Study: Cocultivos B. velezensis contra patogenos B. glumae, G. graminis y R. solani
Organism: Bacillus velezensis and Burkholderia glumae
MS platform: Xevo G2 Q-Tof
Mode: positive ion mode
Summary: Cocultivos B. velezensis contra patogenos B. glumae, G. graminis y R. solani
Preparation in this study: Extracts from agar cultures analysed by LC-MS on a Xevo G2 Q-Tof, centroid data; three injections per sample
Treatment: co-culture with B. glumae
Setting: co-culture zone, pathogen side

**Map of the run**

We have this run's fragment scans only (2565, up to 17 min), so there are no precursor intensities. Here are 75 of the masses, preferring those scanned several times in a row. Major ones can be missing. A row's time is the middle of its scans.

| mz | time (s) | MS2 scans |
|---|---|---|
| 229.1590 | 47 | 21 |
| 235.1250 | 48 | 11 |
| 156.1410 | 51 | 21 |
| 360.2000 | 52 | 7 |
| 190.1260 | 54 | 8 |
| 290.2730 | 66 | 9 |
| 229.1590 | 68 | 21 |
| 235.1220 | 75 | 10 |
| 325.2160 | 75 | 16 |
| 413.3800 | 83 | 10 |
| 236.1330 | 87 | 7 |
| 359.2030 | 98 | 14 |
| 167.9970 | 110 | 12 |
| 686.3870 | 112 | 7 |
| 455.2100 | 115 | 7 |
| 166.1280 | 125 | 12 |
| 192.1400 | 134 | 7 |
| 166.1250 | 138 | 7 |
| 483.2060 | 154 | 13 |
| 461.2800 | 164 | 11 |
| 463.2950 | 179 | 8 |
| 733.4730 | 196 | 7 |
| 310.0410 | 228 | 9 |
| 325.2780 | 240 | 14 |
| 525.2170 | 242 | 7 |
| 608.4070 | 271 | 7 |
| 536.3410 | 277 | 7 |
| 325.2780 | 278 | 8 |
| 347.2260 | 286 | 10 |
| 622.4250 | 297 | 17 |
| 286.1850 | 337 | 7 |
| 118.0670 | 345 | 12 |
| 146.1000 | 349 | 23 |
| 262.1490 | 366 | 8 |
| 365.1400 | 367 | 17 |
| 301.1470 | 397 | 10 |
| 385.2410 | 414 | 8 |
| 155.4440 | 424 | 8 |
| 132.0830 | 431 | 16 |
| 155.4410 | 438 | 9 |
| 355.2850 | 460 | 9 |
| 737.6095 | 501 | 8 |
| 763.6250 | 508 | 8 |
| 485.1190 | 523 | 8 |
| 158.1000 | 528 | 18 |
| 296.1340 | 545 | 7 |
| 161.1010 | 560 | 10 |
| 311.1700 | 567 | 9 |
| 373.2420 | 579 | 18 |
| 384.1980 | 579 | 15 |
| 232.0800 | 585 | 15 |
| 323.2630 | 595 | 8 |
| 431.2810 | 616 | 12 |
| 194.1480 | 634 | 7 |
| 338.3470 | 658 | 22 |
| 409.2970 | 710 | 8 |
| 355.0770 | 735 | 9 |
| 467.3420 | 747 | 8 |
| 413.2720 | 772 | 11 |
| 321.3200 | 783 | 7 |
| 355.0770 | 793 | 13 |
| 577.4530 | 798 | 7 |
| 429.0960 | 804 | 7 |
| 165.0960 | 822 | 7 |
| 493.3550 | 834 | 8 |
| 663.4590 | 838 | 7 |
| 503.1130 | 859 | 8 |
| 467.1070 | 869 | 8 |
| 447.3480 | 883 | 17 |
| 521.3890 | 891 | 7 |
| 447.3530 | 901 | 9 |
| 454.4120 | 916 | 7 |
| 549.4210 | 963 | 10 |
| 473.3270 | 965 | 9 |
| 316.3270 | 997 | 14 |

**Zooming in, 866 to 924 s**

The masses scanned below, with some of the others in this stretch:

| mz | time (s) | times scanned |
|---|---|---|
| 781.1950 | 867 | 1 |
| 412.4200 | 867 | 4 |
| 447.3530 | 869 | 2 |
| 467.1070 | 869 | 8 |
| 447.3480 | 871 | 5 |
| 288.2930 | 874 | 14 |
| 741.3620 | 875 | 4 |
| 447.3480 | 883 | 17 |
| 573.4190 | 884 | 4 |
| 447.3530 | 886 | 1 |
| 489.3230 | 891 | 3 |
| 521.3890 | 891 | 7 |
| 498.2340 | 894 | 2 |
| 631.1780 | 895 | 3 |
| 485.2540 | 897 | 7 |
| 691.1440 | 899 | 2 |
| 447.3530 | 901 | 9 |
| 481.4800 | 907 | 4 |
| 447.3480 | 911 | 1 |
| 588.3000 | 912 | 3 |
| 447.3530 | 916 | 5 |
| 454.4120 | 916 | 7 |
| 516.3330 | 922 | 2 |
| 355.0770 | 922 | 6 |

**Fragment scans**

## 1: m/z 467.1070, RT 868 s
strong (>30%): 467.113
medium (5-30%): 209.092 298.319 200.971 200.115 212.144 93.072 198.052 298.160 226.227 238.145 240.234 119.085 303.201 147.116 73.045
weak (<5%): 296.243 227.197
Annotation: No confident formula. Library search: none.

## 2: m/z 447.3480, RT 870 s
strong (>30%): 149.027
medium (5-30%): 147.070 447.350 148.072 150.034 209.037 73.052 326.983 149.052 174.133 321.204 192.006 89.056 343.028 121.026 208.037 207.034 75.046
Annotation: Ion formula probably C26H48NaO4+. Much of the strong signal is not assigned to this ion.

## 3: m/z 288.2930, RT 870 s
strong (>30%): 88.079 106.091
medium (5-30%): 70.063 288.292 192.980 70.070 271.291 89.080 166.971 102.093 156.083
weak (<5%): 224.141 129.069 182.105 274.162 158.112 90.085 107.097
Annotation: Ion formula probably C17H38NO2+. Much of the strong signal is not assigned to this ion.

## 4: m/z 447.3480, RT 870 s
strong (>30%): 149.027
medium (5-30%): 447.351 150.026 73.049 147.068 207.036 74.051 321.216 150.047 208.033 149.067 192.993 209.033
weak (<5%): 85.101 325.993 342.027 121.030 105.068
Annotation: Ion formula probably C26H48NaO4+. Much of the strong signal is not assigned to this ion.

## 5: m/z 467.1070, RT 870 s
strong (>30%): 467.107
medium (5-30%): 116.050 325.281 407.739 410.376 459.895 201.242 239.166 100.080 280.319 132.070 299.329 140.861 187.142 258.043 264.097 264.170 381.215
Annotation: Low-mass fragments fit 116.050 C8H6N+. No confident formula. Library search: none.

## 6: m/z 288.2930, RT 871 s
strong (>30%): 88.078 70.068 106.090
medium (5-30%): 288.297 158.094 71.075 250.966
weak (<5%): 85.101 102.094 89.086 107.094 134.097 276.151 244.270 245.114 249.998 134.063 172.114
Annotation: Ion formula probably C17H38NO2+. Much of the strong signal is not assigned to this ion.

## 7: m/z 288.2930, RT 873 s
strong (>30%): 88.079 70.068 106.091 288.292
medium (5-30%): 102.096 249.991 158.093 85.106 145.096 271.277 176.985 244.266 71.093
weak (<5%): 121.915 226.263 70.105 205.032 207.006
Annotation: Ion formula probably C17H38NO2+. Much of the strong signal is not assigned to this ion.

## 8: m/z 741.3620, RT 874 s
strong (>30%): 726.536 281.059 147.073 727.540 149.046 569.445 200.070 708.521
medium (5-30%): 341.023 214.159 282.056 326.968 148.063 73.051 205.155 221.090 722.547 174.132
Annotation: No confident formula. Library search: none.

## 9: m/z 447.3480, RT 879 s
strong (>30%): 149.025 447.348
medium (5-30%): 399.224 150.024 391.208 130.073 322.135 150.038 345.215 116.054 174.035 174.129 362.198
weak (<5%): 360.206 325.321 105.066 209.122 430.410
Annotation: Ion formula probably C26H48NaO4+. Much of the strong signal is not assigned to this ion.

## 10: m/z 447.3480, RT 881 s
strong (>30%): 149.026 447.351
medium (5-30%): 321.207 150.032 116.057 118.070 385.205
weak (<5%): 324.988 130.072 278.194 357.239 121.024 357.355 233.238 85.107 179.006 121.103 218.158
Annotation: Ion formula probably C26H48NaO4+. Much of the strong signal is not assigned to this ion.

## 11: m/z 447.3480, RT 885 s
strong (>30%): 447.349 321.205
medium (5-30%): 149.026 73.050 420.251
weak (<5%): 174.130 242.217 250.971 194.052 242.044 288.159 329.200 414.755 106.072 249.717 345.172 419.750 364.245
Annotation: Tentatively DINCH, CC(C)CCCCCCOC(=O)C1CCCCC1C(=O)OCCCCCCC(C)C (C26H48O4, [M+Na]+).

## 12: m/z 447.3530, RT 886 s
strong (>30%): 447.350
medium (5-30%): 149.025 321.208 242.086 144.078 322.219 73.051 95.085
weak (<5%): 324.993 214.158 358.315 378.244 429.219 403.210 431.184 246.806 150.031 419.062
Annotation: Low-mass fragments fit 95.085 C7H11+. No confident formula. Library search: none.

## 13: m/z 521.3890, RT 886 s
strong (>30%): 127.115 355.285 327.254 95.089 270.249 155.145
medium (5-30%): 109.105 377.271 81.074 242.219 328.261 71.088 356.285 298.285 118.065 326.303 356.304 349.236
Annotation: Ion formula C29H54NaO6+; adduct and structure open. Much of the strong signal is not assigned to this ion.

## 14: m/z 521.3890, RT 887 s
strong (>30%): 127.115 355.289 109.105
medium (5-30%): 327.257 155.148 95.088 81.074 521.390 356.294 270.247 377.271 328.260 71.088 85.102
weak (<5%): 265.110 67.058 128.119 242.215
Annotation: Ion formula C29H54NaO6+; adduct and structure open. Much of the strong signal is not assigned to this ion.

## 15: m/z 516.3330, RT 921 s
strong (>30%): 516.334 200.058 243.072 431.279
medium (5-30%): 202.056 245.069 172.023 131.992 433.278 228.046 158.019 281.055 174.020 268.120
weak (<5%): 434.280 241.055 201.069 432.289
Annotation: Ion formula probably C28H47NNaO6+. Confidence 0.68.
Assigned peaks: 131.992 = CH3NNaO5+; 172.023 = C4H7NNaO5+; 200.058 = C8H10NO5+; 268.120 = C13H18NO5+; 431.279 = C24H40NaO5+; 516.334 = C28H47NNaO6+ (precursor)

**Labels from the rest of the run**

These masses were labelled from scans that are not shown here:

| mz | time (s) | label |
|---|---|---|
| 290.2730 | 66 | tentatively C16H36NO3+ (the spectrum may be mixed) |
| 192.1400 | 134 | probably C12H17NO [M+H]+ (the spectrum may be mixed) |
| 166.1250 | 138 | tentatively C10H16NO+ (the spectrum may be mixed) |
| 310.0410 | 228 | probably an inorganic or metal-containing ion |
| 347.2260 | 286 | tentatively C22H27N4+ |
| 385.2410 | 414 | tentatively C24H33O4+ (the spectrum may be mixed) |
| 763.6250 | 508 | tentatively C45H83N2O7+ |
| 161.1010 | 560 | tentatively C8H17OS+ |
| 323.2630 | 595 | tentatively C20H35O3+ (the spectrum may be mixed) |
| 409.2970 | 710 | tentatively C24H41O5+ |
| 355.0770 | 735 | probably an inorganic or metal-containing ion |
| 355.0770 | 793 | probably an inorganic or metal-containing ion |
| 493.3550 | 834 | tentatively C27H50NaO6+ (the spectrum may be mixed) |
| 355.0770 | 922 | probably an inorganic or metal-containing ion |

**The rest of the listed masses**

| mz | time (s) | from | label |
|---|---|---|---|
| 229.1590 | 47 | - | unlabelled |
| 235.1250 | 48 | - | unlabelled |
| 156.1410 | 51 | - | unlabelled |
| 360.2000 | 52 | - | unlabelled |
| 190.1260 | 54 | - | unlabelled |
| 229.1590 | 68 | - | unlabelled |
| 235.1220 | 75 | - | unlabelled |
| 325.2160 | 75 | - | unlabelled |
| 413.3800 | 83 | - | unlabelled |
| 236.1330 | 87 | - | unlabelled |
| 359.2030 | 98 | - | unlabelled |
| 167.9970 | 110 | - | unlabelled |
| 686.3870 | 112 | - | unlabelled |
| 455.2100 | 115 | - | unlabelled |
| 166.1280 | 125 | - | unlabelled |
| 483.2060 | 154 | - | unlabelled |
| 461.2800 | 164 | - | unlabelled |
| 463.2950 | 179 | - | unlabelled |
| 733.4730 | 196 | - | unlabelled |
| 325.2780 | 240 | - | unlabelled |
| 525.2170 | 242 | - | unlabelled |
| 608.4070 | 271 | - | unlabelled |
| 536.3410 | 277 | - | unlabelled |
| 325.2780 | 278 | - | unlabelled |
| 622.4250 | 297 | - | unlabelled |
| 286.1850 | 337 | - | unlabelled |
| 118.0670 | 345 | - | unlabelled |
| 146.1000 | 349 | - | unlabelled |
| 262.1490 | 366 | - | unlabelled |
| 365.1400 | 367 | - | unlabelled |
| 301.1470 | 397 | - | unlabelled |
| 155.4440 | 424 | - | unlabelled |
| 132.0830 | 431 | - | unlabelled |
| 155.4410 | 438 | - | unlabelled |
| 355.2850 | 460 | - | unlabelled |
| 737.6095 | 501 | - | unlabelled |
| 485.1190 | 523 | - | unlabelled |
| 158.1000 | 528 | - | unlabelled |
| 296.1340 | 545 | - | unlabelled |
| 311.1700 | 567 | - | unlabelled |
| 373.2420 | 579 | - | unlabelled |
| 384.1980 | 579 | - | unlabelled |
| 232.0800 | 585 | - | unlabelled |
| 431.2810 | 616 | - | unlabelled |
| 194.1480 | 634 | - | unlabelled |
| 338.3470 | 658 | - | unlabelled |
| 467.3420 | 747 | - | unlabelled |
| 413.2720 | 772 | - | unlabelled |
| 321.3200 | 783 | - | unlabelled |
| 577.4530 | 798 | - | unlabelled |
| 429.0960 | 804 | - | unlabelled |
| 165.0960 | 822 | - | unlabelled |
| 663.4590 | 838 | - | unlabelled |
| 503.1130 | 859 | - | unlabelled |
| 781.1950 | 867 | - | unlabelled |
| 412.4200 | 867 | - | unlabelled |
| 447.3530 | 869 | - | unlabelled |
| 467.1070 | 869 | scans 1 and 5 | unlabelled |
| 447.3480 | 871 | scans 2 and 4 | tentatively C26H48NaO4+ (the spectrum may be mixed) |
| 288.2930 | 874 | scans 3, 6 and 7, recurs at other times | tentatively C17H38NO2+ (the spectrum may be mixed) (perhaps background, or a peak's tail) |
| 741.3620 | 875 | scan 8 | unlabelled |
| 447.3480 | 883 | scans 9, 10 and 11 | tentatively DINCH, C26H48O4 [M+Na]+, usually a lab contaminant |
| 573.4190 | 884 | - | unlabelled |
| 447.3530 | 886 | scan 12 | unlabelled |
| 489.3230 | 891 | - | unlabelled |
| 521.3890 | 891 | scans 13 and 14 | probably C29H54NaO6+ (the spectrum may be mixed) |
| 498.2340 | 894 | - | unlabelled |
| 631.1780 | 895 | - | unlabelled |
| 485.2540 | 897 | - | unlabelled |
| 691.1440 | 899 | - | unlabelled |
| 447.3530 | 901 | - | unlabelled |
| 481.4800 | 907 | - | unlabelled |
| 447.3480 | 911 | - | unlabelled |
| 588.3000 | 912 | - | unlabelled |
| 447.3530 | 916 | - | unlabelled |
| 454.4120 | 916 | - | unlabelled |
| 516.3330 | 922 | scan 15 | tentatively C28H47NNaO6+ |
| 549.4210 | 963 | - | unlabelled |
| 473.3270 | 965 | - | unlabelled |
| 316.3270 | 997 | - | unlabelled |